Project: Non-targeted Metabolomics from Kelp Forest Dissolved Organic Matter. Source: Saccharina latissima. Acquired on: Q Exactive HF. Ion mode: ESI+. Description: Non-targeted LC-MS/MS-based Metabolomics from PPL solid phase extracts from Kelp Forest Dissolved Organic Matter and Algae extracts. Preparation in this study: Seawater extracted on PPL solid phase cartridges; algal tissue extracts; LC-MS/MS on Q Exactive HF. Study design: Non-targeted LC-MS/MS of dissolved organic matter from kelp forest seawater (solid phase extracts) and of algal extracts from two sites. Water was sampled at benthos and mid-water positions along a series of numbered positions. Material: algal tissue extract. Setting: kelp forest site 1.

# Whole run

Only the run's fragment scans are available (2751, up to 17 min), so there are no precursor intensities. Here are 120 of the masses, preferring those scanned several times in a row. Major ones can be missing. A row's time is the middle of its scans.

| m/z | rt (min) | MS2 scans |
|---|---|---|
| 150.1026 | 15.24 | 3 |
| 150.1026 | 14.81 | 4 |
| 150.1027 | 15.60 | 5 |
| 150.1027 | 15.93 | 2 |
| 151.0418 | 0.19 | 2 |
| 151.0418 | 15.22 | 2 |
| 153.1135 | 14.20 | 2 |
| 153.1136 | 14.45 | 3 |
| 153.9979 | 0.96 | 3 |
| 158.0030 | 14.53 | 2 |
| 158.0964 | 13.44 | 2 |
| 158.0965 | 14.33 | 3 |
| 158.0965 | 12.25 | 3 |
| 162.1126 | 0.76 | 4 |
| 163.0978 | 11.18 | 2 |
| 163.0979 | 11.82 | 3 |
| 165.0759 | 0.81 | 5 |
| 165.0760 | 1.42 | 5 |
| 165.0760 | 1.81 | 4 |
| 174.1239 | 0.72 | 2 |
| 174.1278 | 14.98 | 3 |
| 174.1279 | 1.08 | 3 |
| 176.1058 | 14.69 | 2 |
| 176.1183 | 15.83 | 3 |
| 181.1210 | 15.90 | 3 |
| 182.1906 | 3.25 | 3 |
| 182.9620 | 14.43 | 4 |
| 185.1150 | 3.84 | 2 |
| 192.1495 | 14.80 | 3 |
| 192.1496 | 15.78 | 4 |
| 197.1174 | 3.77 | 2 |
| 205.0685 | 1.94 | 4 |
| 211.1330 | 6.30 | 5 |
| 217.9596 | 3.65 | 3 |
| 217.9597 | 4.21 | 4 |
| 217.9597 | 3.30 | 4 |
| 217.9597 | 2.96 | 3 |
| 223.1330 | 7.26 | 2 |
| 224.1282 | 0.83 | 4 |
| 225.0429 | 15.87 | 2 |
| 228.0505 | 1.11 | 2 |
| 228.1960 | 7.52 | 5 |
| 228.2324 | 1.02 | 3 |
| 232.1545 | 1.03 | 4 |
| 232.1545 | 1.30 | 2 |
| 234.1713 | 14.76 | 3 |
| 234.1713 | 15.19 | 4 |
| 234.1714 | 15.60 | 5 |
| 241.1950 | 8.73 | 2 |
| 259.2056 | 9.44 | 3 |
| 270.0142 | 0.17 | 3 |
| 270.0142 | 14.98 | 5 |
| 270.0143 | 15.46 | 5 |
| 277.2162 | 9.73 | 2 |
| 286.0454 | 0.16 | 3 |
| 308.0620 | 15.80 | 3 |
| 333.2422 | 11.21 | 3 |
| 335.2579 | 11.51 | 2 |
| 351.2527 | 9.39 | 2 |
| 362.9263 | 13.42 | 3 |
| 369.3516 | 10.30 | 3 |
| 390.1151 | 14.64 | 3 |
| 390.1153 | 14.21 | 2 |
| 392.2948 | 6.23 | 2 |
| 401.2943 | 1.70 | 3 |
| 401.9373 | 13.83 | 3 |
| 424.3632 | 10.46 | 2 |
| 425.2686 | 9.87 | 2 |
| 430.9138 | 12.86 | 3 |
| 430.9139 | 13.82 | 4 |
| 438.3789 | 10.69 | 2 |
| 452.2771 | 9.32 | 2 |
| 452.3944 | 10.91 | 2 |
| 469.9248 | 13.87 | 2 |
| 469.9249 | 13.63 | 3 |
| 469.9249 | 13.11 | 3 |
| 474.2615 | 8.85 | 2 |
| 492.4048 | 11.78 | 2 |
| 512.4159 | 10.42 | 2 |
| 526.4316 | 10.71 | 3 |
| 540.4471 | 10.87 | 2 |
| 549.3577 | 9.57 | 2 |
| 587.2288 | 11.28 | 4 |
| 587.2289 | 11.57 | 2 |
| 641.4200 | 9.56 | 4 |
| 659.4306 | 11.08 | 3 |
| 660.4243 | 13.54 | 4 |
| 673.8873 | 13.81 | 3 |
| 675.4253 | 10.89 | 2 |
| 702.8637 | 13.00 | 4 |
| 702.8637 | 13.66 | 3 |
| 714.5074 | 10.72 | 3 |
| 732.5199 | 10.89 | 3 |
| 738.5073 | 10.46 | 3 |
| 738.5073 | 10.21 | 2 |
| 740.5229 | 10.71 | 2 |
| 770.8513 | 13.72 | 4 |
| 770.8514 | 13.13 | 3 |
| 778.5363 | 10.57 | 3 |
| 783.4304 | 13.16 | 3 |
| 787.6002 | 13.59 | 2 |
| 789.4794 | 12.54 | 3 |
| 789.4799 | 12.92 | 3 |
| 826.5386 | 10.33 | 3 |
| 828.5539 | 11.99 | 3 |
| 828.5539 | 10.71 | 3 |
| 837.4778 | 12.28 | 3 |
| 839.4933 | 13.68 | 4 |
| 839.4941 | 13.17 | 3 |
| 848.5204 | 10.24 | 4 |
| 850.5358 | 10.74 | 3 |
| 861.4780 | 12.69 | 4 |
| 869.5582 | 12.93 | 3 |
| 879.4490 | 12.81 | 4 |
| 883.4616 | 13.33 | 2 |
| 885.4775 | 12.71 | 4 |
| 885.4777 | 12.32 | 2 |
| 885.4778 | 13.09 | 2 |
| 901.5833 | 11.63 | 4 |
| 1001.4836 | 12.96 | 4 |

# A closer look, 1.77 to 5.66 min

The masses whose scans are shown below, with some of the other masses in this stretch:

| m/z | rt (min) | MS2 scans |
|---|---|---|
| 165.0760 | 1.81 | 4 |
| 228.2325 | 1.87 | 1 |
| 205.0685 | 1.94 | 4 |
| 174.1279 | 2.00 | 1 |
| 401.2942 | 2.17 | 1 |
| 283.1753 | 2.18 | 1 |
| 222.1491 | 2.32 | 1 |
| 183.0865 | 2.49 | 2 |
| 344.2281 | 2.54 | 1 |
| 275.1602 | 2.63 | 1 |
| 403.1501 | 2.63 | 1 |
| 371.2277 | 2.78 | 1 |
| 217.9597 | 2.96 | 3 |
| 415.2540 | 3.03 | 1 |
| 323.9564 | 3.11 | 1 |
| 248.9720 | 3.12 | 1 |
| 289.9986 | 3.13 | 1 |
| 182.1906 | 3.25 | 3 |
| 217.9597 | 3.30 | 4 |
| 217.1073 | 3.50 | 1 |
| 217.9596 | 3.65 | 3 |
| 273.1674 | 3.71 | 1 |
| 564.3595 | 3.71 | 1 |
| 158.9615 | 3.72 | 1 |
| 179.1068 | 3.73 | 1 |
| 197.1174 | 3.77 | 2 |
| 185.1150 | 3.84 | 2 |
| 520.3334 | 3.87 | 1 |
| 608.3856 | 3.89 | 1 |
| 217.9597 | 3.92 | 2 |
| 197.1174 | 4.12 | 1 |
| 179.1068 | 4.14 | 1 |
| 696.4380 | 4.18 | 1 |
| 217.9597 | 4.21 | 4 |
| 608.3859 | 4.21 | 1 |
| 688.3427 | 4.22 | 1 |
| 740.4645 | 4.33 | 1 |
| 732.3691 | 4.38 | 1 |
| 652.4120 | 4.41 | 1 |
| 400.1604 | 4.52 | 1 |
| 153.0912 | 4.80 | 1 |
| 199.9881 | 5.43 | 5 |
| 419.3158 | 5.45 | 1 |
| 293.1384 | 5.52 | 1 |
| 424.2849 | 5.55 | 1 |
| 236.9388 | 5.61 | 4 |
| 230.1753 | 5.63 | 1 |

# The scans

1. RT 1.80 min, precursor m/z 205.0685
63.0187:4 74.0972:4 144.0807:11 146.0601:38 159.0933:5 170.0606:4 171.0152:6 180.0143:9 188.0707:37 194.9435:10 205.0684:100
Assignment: Tentative composition C6H14NaO6+.

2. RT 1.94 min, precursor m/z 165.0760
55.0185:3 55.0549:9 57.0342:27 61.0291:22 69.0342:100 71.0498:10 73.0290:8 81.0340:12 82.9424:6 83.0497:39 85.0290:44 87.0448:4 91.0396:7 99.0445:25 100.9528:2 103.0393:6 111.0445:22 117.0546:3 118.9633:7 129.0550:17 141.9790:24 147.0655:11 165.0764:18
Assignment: Assigned product ions: 85.0290 C4H5O2+, 83.0497 C5H7O+, 69.0342 C4H5O+, 57.0342 C3H5O+. Composition C6H13O5+; not identified further. (p = 1.00) Likely class: Organooxygen compounds.

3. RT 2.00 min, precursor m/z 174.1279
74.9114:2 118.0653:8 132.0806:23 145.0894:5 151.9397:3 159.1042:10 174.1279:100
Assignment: Fragments: 132.0806 C9H10N+, 118.0653 C8H8N+. Likely 2,2,4-Trimethyl-1,2-dihydroquinoline, CC1=CC(C)(C)Nc2ccccc21 (C12H15N, [M+H]+). (p = 0.80).
Possible structures for C12H15N [M+H]+ (probability):
- 80% 2,2,4-Trimethyl-1,2-dihydroquinoline, CC1=CC(C)(C)Nc2ccccc21
- 20% none of these

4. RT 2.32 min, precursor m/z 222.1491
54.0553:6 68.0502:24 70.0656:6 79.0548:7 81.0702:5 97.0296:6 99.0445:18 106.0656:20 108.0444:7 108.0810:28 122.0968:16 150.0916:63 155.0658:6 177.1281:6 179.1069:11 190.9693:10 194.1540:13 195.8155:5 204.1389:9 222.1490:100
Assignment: Fragment formulas: 150.0916 C9H12NO+, 122.0968 C8H12N+, 108.0810 C7H10N+, 106.0656 C7H8N+, 99.0445 C5H7O2+, 68.0502 C4H6N+. Composition C13H20NO2+; not identified further. (p = 1.00)

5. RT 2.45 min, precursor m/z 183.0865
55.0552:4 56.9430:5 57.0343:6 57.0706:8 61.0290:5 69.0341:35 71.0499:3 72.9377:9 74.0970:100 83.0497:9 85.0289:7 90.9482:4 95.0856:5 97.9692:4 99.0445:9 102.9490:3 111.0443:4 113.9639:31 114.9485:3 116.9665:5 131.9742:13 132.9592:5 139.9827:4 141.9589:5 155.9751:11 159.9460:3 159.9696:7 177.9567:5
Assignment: Composition C6H15O6+; not identified further. Some main peaks are unassigned, so the spectrum may be mixed.

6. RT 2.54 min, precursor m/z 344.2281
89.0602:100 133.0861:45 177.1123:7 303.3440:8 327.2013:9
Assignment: Fragments: 133.0861 C6H13O3+, 89.0602 C4H9O2+. C14H30O8, seen as [M+NH4]+; assigned to heptaethylene glycol, OCCOCCOCCOCCOCCOCCOCCO. (p = 0.95). Likely class: Organooxygen compounds.
Possible structures for C14H30O8 [M+NH4]+ (probability):
- 95% heptaethylene glycol, OCCOCCOCCOCCOCCOCCOCCO
- 5% none of these

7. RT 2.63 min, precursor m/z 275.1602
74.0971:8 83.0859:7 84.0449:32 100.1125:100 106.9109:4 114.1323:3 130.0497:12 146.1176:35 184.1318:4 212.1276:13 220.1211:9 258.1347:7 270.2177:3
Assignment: Assigned product ions: 146.1176 C7H16NO2+, 100.1125 C6H14N+. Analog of gamma-Glutamylleucine (CC(C)CC(NC(=O)CCC(N)C(=O)O)C(=O)O); mass difference +14.0157, +CH2. Formula C12H22N2O5, [M+H]+. Suggests one more CH2 (methylated form or homolog). The formula is firmer than the structure.

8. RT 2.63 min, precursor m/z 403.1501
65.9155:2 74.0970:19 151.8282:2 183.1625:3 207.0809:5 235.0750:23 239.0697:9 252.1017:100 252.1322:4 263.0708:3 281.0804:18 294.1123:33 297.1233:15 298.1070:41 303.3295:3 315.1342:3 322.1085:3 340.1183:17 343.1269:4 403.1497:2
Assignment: Assigned product ions: 340.1183 C19H18NO5+, 252.1017 C16H14NO2+, 207.0809 C15H11O+, 74.0970 C4H12N+. Tentative composition C20H23N2O7+. (p = 0.69).
Possible structures for C20H22N2O7 [M+H]+ (probability):
- 12% CC(=O)NC(Cc1ccc(O)c(-c2cc(CC(N)C(=O)O)ccc2O)c1)C(=O)O (in silico)
- 88% none of these

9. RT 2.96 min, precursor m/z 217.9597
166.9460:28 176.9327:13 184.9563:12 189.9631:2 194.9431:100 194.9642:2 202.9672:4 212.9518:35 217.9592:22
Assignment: Reads as inorganic or metal-containing ion. (p = 0.80)

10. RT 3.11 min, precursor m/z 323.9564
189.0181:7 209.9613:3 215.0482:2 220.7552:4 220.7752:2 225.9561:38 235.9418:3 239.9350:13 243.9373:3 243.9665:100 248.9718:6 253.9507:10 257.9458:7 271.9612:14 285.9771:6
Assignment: Reads as inorganic or metal-containing ion. (p = 0.65)

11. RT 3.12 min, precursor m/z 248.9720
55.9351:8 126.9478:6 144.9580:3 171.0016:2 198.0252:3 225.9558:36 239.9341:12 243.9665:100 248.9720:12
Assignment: Reads as inorganic or metal-containing ion. (p = 0.80)

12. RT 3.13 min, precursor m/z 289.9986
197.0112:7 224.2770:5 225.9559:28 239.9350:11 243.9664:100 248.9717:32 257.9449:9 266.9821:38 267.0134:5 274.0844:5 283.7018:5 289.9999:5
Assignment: Reads as inorganic or metal-containing ion. (p = 0.80)

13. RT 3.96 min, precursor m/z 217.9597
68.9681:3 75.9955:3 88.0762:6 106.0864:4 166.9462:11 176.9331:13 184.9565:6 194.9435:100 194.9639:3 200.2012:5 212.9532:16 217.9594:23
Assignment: Reads as inorganic or metal-containing ion. (p = 0.80)

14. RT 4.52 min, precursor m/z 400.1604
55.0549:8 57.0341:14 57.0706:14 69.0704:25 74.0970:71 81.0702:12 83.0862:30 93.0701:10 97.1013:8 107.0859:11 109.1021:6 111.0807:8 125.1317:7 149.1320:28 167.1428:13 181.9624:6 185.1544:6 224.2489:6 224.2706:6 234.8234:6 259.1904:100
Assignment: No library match. Tentative formulas, best first: C19H30NO4S2+, score 0.31. Small ions: 83.0862 C6H11+, 74.0970 C4H12N+, 69.0704 C5H9+, 57.0706 C4H9+, 57.0341 C3H5O+.

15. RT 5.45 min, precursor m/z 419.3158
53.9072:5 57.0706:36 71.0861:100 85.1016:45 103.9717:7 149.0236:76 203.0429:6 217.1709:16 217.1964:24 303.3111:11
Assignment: Ion C26H43O4+, likely [M+H]+ of C26H42O4; structure open. (p = 0.95) Likely class: Benzene and substituted derivatives.

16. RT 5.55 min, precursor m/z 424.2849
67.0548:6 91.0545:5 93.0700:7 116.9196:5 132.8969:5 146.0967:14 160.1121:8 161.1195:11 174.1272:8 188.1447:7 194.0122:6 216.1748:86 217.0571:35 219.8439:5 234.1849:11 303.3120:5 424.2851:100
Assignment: Assigned ions: 216.1748 C15H22N+, 160.1121 C11H14N+, 146.0967 C10H12N+. Tentative composition C27H38NO3+. (p = 0.82).
Possible structures for C27H37NO3 [M+H]+ (probability):
- 10% CCCCCC(COc1ccc(C(=O)OC)cc1)c1ccc2c(c1)N(C)CCC2(C)C
- 6% CCCCCC(COc1ccc(C(=O)O)cc1)c1ccc2c(c1)C(C)(C)CCN2CC
- 84% none of these

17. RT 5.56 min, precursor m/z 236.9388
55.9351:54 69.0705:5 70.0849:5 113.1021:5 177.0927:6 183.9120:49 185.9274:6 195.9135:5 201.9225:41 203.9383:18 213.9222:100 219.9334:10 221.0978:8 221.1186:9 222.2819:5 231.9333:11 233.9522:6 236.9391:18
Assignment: Reads as inorganic or metal-containing ion. (p = 0.80)

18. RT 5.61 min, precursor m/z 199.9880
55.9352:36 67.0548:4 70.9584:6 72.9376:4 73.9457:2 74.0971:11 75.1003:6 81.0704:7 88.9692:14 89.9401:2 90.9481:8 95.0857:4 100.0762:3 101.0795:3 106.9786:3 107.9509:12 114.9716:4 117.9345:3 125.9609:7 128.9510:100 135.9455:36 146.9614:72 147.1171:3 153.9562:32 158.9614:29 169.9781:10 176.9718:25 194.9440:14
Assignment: Reads as inorganic or metal-containing ion. (p = 0.80)

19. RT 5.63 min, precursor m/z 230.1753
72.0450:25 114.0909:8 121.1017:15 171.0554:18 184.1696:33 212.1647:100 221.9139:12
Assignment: Assigned ions: 212.1647 C12H22NO2+, 184.1696 C11H22NO+, 121.1017 C9H13+, 72.0450 C3H6NO+. Ion C12H24NO3+, likely [M+H]+ of C12H23NO3; structure open. (p = 0.97). Likely class: Fatty Acyls.
Possible structures for C12H23NO3 [M+H]+ (probability):
- 20% 10-(dimethylamino)-10-oxodecanoic acid, CN(C)C(=O)CCCCCCCCC(=O)O (in silico)
- 80% none of these

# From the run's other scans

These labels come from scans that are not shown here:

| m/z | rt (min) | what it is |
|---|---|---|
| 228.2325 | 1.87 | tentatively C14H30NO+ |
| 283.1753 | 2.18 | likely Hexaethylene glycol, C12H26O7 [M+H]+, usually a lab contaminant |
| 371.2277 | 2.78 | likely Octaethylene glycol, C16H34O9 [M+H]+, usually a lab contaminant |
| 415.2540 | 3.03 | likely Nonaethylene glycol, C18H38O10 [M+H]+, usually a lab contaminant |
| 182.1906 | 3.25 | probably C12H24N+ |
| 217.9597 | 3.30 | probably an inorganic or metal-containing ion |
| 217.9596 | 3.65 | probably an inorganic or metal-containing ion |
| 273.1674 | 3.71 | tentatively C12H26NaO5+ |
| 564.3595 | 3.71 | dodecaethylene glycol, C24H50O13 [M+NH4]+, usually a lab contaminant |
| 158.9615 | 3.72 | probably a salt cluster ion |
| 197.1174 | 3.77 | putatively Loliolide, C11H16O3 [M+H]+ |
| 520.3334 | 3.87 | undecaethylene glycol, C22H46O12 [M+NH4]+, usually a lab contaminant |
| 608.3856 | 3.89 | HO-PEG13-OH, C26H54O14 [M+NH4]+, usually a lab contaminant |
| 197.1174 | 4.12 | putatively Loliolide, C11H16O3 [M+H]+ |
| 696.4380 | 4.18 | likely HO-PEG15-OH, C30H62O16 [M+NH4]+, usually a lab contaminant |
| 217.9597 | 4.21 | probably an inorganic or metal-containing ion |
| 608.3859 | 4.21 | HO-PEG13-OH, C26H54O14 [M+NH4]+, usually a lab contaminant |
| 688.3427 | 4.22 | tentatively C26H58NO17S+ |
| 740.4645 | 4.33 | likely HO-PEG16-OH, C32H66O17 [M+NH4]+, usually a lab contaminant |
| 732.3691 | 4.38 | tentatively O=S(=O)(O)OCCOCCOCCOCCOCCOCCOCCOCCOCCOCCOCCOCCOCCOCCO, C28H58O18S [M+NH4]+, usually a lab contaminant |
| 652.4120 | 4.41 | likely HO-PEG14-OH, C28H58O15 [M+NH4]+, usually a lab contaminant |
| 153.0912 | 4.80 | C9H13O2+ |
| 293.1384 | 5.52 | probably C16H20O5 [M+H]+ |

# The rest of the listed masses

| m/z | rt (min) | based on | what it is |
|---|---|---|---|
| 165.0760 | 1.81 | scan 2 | C6H13O5+ |
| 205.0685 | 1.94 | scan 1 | tentatively C6H14NaO6+ |
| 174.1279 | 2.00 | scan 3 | likely 2,2,4-Trimethyl-1,2-dihydroquinoline, C12H15N [M+H]+, usually a lab contaminant |
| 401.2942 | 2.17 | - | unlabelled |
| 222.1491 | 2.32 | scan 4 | C13H20NO2+ |
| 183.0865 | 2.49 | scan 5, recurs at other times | probably C6H15O6+ (the spectrum may be mixed) (perhaps background, or a peak's tail) |
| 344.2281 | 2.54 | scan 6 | heptaethylene glycol, C14H30O8 [M+NH4]+, usually a lab contaminant |
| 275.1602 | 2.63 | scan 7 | probably C12H22N2O5 [M+H]+ |
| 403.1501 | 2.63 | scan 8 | tentatively C20H23N2O7+ |
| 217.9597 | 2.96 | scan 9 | probably an inorganic or metal-containing ion |
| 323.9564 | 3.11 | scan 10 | probably an inorganic or metal-containing ion |
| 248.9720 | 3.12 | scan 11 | probably an inorganic or metal-containing ion |
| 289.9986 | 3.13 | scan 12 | probably an inorganic or metal-containing ion |
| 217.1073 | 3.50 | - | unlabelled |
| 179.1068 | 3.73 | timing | probably [M+H-H2O]+ of the molecule that gives 197.1174 (putatively Loliolide) |
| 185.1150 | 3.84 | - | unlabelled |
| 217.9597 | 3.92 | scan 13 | probably an inorganic or metal-containing ion |
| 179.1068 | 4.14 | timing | probably [M+H-H2O]+ of the molecule that gives 197.1174 (putatively Loliolide) |
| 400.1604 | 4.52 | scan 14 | unlabelled |
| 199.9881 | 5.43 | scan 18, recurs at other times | probably an inorganic or metal-containing ion (perhaps background, or a peak's tail) |
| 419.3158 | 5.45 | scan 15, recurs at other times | probably C26H42O4 [M+H]+ (perhaps background, or a peak's tail) |
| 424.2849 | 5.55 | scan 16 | tentatively C27H38NO3+ |
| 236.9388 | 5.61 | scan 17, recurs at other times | probably an inorganic or metal-containing ion (perhaps background, or a peak's tail) |
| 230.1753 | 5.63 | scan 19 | probably C12H23NO3 [M+H]+ |

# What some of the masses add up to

- At 3.77 min, 2 masses probably come from one molecule, putatively Loliolide (C11H16O3): 197.1174 [M+H]+ and 179.1068 [M+H-H2O]+.
- At 4.12 min, 2 masses probably come from one molecule, putatively Loliolide (C11H16O3): 197.1174 [M+H]+ and 179.1068 [M+H-H2O]+.